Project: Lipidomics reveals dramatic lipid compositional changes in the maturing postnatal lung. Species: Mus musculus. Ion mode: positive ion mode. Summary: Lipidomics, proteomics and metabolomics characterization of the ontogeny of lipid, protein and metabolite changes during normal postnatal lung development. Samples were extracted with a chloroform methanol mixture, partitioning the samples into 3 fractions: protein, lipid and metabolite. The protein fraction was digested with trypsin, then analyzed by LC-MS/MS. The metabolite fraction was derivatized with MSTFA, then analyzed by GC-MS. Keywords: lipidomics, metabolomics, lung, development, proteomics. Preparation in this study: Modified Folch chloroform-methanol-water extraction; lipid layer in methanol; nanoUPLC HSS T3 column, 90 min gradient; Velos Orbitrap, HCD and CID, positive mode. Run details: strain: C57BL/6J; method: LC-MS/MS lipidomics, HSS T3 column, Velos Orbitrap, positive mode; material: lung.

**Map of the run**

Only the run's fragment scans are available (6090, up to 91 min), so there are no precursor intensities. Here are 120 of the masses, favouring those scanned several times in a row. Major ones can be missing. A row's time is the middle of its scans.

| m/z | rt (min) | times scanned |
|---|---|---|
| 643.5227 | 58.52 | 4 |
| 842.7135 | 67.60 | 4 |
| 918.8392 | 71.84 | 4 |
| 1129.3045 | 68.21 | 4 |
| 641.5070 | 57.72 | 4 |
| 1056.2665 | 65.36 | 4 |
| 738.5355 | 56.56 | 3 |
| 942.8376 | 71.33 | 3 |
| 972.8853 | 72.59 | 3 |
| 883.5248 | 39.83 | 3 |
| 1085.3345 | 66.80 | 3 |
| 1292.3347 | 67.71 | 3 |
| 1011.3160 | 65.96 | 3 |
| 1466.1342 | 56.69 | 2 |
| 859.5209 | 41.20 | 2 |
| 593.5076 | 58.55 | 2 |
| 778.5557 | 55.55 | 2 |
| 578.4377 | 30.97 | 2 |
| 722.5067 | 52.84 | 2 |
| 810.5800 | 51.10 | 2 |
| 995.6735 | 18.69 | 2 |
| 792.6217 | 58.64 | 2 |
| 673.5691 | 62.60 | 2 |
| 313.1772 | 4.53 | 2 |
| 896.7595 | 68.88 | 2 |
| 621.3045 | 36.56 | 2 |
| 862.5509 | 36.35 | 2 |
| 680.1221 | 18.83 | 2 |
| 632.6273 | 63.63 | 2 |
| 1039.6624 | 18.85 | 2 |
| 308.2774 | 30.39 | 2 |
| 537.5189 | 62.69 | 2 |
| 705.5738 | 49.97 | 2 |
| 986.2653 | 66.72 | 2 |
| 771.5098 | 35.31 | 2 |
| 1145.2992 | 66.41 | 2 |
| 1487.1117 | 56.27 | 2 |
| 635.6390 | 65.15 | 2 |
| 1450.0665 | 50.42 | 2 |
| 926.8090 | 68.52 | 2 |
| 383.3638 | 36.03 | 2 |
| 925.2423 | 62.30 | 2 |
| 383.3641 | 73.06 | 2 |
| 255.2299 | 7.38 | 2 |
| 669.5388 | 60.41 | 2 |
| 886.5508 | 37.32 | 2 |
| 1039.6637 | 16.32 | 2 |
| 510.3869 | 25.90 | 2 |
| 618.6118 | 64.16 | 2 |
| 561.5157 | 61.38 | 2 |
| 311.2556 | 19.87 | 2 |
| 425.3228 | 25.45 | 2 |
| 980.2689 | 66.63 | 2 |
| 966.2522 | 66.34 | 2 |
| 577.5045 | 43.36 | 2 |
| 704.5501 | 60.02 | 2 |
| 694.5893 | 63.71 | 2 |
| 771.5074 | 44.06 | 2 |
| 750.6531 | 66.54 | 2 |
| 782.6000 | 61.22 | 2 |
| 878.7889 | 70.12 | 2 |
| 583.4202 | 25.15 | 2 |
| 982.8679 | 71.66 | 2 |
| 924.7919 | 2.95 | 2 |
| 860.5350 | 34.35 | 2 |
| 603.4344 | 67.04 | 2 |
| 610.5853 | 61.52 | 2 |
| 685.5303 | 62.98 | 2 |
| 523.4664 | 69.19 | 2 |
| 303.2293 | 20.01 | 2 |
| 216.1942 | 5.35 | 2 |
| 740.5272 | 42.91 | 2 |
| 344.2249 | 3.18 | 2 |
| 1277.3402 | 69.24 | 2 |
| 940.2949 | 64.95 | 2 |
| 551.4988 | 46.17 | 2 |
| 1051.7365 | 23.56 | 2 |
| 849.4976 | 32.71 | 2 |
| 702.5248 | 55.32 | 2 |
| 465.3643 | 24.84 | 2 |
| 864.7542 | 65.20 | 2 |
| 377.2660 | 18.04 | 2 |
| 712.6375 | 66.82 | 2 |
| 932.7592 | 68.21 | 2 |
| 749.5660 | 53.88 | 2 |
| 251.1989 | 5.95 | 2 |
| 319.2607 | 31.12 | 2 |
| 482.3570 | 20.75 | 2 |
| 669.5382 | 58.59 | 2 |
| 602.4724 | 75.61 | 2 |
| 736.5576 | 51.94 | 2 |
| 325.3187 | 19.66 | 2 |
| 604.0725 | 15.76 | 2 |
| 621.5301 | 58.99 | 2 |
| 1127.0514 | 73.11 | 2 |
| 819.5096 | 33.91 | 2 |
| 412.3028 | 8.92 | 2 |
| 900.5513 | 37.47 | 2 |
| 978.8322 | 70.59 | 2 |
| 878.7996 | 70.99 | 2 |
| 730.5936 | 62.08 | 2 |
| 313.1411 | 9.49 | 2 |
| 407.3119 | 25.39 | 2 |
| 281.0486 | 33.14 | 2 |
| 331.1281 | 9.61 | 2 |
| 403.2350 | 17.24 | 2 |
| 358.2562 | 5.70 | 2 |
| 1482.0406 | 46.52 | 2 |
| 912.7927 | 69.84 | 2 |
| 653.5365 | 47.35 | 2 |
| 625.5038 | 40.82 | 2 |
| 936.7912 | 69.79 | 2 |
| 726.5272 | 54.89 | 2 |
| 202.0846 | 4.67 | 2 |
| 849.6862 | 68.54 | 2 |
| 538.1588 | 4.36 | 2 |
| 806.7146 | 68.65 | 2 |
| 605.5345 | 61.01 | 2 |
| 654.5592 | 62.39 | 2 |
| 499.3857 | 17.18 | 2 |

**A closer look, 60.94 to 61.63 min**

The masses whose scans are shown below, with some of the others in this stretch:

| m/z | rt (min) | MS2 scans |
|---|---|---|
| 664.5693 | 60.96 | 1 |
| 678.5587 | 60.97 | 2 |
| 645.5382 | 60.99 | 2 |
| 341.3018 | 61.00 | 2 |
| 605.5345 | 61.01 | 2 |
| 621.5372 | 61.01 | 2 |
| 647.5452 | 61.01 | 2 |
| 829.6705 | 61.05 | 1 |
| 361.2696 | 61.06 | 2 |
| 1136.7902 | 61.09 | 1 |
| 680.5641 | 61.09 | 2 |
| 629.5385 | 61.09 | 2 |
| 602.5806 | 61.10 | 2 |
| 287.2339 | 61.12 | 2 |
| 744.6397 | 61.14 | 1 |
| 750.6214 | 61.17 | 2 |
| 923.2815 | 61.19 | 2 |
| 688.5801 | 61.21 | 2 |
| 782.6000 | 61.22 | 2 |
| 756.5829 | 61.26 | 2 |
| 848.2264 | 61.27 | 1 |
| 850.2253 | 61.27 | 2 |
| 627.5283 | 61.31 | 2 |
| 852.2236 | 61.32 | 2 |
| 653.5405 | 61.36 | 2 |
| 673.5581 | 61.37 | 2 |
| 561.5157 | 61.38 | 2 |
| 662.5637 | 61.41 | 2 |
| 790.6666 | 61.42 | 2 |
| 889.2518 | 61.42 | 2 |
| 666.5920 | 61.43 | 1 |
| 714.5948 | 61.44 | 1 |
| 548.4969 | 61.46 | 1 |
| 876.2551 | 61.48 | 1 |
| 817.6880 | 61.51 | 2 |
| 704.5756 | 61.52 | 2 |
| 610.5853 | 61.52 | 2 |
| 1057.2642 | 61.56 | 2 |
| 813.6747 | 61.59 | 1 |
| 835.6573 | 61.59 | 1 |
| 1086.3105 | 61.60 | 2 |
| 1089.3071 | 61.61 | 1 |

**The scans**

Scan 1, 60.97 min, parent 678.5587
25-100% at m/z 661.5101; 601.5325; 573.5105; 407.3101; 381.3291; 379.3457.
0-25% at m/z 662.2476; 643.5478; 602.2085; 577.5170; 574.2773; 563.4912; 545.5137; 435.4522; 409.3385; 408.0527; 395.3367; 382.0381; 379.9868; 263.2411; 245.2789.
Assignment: The ion is C41H76NO6+. A better scan would help confirm this. Some main peaks are unassigned, so the spectrum may be mixed.

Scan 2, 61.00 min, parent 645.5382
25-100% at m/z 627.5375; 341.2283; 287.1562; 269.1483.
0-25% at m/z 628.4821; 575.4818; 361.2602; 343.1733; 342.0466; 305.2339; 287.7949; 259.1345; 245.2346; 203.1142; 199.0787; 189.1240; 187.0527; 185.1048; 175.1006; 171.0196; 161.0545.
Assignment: The ion is C41H73O5+. A better scan would help confirm this. Some main peaks are unassigned, so the spectrum may be mixed.

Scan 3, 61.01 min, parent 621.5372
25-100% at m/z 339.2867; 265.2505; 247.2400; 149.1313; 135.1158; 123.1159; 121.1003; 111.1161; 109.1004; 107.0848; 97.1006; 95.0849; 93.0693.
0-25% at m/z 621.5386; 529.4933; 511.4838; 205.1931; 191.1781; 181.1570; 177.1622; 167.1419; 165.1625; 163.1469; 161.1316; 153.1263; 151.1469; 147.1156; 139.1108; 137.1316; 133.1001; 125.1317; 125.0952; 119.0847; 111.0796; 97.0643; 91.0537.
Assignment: Best ion formula, uncertain: C39H73O5+.
Peaks: 621.5386 = C39H73O5+ precursor | 529.4933 = C36H65O2+ | 511.4838 = C36H63O+ | 339.2867 = C21H39O3+ | 265.2505 = C18H33O+ | 247.2400 = C18H31+ | 205.1931 = C15H25+ | 191.1781 = C14H23+ | 181.1570 = C12H21O+ | 177.1622 = C13H21+ | 167.1419 = C11H19O+ | 165.1625 = C12H21+ | 163.1469 = C12H19+ | 161.1316 = C12H17+ | 153.1263 = C10H17O+ | 151.1469 = C11H19+ | 149.1313 = C11H17+ | 147.1156 = C11H15+ | 139.1108 = C9H15O+ | 137.1316 = C10H17+ | 135.1158 = C10H15+ | 133.1001 = C10H13+ | 125.1317 = C9H17+ | 125.0952 = C8H13O+ | 123.1159 = C9H15+ | 121.1003 = C9H13+ | 119.0847 = C9H11+ | 111.1161 = C8H15+ | 111.0796 = C7H11O+ | 109.1004 = C8H13+ | 107.0848 = C8H11+ | 97.1006 = C7H13+ | 97.0643 = C6H9O+ | 95.0849 = C7H11+ | 93.0693 = C7H9+ | 91.0537 = C7H7+

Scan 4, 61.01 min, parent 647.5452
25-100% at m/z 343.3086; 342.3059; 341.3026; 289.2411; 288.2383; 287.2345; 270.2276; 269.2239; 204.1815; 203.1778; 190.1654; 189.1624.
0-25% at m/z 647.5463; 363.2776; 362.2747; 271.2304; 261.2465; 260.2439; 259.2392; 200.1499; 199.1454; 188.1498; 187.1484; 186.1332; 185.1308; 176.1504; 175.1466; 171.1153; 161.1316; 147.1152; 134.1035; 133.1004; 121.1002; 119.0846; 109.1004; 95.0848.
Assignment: Best ion formula, uncertain: C41H73O5+. What was isolated is the M+2 isotope of that ion.

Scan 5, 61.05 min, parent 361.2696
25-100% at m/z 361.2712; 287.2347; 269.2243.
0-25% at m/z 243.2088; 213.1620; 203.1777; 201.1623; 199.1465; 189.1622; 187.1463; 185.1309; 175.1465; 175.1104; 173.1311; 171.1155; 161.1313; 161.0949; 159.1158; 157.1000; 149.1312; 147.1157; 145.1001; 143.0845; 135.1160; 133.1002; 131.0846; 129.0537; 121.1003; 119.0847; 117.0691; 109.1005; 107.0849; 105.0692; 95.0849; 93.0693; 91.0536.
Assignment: Probably MG 20:4, C23H38O4, as [M+H-H2O]+.
Peaks: 361.2712 = C23H37O3+ precursor | 287.2347 = C20H31O+ | 269.2243 = C20H29+ | 243.2088 = C18H27+ | 213.1620 = C16H21+ | 203.1777 = C15H23+ | 201.1623 = C15H21+ | 199.1465 = C15H19+ | 189.1622 = C14H21+ | 187.1463 = C14H19+ | 185.1309 = C14H17+ | 175.1465 = C13H19+ | 175.1104 = C12H15O+ | 173.1311 = C13H17+ | 171.1155 = C13H15+ | 161.1313 = C12H17+ | 161.0949 = C11H13O+ | 159.1158 = C12H15+ | 157.1000 = C12H13+ | 149.1312 = C11H17+ | 147.1157 = C11H15+ | 145.1001 = C11H13+ | 143.0845 = C11H11+ | 135.1160 = C10H15+ | 133.1002 = C10H13+ | 131.0846 = C10H11+ | 129.0537 = C6H9O3+ | 121.1003 = C9H13+ | 119.0847 = C9H11+ | 117.0691 = C9H9+ | 109.1005 = C8H13+ | 107.0849 = C8H11+ | 105.0692 = C8H9+ | 95.0849 = C7H11+ | 93.0693 = C7H9+ | 91.0536 = C7H7+

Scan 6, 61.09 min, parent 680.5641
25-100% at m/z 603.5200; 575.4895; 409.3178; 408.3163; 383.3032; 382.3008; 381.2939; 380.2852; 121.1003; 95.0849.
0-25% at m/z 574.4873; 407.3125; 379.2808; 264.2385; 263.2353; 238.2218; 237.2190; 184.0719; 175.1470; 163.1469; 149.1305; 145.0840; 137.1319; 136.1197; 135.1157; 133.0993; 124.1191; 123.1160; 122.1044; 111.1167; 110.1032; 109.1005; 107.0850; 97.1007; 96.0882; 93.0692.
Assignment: By mass alone: 163.1469 C12H19+, 137.1319 C10H17+, 135.1157 C10H15+, 123.1160 C9H15+, 121.1003 C9H13+, 111.1167 C8H15+, 109.1005 C8H13+, 107.0850 C8H11+, 97.1007 C7H13+, 95.0849 C7H11+, 93.0692 C7H9+.

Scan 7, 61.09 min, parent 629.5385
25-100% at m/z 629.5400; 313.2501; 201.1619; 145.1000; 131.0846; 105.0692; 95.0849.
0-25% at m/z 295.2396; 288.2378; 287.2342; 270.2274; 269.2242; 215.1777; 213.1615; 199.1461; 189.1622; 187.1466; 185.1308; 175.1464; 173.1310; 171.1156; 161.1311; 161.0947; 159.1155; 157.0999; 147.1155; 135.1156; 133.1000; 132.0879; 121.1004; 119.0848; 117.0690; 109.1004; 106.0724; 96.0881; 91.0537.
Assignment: By mass alone: 173.1310 C13H17+, 171.1156 C13H15+, 161.1311 C12H17+, 159.1155 C12H15+, 157.0999 C12H13+, 147.1155 C11H15+, 145.1000 C11H13+, 135.1156 C10H15+, 133.1000 C10H13+, 131.0846 C10H11+, 121.1004 C9H13+, 119.0848 C9H11+, 117.0690 C9H9+, 109.1004 C8H13+, 105.0692 C8H9+, 95.0849 C7H11+, 91.0537 C7H7+. Candidate ion formulas, none certain: C36H73N2O6+ 0.23.

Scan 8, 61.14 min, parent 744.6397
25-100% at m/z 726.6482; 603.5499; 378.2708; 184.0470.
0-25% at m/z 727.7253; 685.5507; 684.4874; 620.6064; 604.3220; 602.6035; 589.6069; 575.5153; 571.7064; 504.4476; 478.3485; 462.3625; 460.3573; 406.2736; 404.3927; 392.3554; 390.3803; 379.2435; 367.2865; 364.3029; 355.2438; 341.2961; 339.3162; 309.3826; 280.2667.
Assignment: Best ion formula, uncertain: C47H86NO5+. A better scan would help confirm this. Some main peaks are unassigned, so the spectrum may be mixed.

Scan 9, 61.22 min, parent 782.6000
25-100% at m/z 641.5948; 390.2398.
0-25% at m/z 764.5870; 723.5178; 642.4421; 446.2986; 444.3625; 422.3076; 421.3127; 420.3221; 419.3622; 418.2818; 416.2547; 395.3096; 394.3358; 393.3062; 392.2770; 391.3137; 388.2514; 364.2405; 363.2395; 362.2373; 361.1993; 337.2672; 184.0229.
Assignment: Best ion formula, uncertain: C45H85NO7P+. Class: Glycerophospholipids.
Peaks: 764.5870 = C45H83NO6P+ | 641.5948 = C40H82O3P+ | 446.2986 = C23H45NO5P+ | 390.2398 = C26H32NO2+

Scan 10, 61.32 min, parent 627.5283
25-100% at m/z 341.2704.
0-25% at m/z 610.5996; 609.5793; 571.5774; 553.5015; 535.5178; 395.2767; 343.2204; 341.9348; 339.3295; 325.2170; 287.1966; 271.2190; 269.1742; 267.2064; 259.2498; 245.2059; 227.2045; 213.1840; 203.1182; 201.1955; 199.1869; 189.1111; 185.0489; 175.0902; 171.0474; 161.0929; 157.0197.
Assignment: The ion is C41H71O4+. A better scan would help confirm this.

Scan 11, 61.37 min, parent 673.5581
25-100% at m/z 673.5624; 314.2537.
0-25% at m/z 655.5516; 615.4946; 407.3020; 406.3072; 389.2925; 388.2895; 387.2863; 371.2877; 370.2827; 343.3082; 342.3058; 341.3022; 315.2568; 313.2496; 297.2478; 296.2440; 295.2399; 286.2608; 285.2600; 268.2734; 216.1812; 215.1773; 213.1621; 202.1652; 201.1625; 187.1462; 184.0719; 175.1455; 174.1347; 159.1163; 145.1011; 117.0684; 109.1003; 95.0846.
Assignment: By mass alone: 159.1163 C12H15+, 109.1003 C8H13+, 95.0846 C7H11+.

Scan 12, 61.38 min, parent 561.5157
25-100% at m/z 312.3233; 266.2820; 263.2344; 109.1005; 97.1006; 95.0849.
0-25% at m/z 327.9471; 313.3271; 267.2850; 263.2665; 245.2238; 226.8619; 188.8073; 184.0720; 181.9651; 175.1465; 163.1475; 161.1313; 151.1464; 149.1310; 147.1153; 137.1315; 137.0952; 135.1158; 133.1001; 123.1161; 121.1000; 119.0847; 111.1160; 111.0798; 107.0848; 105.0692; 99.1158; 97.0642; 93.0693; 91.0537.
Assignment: Candidate ion formulas, none certain: C32H69N2O5+ 0.59. If right, neutral C32H65NO5, [M+NH4]+. Assuming C32H69N2O5+: fragment formulas: 312.3233 C20H42NO+, 266.2820 C18H36N+, 263.2344 C18H31O+, 245.2238 C18H29+, 175.1465 C13H19+, 163.1475 C12H19+, 161.1313 C12H17+, 149.1310 C11H17+, 147.1153 C11H15+, 137.1315 C10H17+, 137.0952 C9H13O+, 135.1158 C10H15+, 133.1001 C10H13+, 123.1161 C9H15+, 121.1000 C9H13+, 119.0847 C9H11+, 111.1160 C8H15+, 111.0798 C7H11O+, 109.1005 C8H13+, 107.0848 C8H11+, 105.0692 C8H9+, 99.1158 C7H15+, 97.1006 C7H13+, 97.0642 C6H9O+, 95.0849 C7H11+, 93.0693 C7H9+, 91.0537 C7H7+.

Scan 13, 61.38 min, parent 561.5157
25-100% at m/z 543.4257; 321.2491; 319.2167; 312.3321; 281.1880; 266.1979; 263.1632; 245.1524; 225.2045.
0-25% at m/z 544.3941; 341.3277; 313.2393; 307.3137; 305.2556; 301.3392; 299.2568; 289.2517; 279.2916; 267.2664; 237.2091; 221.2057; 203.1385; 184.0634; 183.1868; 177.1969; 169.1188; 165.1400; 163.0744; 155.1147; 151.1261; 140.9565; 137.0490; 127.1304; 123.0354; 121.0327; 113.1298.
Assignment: Candidate ion formulas, none certain: C32H69N2O5+ 0.35.

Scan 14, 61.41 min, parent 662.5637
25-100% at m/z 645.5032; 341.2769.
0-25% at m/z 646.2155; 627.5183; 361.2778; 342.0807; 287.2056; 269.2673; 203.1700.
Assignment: The ion is C41H76NO5+. A better scan would help confirm this. Some main peaks are unassigned, so the spectrum may be mixed.

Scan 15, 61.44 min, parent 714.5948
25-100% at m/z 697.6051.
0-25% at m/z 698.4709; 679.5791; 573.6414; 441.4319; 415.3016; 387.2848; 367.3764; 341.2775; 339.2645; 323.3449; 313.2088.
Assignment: Best ion formula, uncertain: C45H80NO5+. A better scan would help confirm this.

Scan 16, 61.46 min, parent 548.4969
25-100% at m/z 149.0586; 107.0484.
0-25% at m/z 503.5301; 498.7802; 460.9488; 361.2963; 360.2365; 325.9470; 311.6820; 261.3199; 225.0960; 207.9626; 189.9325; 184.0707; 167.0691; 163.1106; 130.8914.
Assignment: [M+NH4]+ of C35H62O3; a weak lead is Irganox 1076, CCCCCCCCCCCCCCCCCCOC(=O)CCc1cc(C(C)(C)C)c(O)c(C(C)(C)C)c1 or something close to it. A better scan would help confirm this.
Peaks: 167.0691 = C9H11O3+ | 163.1106 = C11H15O+ | 149.0586 = C9H9O2+ | 107.0484 = C7H7O+
Candidates for C35H62O3 [M+NH4]+, with the chance of each: Irganox 1076, CCCCCCCCCCCCCCCCCCOC(=O)CCc1cc(C(C)(C)C)c(O)c(C(C)(C)C)c1 25% | none of these 75%

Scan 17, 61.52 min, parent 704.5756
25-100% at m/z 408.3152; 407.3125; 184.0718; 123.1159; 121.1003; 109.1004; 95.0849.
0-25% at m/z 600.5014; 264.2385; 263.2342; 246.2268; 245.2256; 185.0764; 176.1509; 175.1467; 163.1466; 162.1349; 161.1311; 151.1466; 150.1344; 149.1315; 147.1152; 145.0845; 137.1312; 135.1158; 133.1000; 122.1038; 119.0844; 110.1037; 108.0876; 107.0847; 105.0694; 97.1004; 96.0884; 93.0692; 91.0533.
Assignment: By mass alone: 163.1466 C12H19+, 161.1311 C12H17+, 151.1466 C11H19+, 149.1315 C11H17+, 147.1152 C11H15+, 137.1312 C10H17+, 135.1158 C10H15+, 133.1000 C10H13+, 123.1159 C9H15+, 121.1003 C9H13+, 119.0844 C9H11+, 109.1004 C8H13+, 107.0847 C8H11+, 105.0694 C8H9+, 97.1004 C7H13+, 95.0849 C7H11+, 93.0692 C7H9+, 91.0533 C7H7+.

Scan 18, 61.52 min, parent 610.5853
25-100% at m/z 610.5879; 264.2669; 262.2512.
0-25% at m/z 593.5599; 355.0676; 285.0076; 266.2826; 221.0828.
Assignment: Best ion formula, uncertain: C42H76NO+.
Peaks: 610.5879 = C42H76NO+ precursor | 264.2669 = C18H34N+ | 262.2512 = C18H32N+

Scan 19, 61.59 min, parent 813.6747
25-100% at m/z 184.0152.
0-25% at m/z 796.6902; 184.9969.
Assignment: Probably SM 42:2;O2, C47H93N2O6P, as [M+H]+. Another ion of the same compound would help confirm this.
Peaks: 184.0152 = C7H7NO3P+

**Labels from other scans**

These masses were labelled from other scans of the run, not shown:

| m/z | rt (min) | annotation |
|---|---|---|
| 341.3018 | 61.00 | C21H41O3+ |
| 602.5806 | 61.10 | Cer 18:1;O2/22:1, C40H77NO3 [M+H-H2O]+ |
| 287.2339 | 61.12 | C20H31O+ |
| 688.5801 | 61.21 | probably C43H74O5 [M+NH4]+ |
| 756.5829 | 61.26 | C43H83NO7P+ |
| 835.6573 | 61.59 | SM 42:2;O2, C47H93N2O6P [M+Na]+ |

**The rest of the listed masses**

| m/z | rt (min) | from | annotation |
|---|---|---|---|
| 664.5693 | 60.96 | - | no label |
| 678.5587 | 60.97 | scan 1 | probably C41H76NO6+ (the spectrum may be mixed) |
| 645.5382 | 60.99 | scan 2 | probably C41H73O5+ (the spectrum may be mixed) |
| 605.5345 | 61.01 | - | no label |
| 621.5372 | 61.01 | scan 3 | tentatively C39H73O5+ |
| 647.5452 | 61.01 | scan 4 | perhaps an isotope peak of C41H73O5+ |
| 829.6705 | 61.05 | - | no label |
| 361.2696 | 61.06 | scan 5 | likely MG 20:4, C23H38O4 [M+H-H2O]+ |
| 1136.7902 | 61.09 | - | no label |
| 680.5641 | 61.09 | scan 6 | no label |
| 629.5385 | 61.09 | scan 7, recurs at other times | no label (perhaps background, or a peak's tail) |
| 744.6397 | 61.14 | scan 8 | tentatively C47H86NO5+ (the spectrum may be mixed) |
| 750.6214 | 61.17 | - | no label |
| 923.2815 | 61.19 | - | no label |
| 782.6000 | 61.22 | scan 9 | tentatively C45H85NO7P+ |
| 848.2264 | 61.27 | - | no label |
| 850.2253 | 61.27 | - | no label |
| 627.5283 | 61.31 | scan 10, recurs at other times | probably C41H71O4+ (perhaps background, or a peak's tail) |
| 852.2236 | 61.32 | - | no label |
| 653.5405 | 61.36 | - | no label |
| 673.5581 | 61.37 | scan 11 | no label |
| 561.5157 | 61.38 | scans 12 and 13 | no label |
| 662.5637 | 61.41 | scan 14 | probably C41H76NO5+ (the spectrum may be mixed) |
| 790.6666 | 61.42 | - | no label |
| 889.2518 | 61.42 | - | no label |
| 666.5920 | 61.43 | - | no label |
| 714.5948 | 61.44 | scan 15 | tentatively C45H80NO5+ |
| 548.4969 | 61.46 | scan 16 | tentatively Irganox 1076 or an isomer, C35H62O3 [M+NH4]+, usually a lab contaminant |
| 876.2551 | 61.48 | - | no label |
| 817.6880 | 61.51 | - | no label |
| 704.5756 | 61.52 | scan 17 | no label |
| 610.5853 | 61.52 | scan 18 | tentatively C42H76NO+ |
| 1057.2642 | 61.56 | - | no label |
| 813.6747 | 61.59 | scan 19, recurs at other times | likely SM 42:2;O2, C47H93N2O6P [M+H]+ (perhaps background, or a peak's tail) |
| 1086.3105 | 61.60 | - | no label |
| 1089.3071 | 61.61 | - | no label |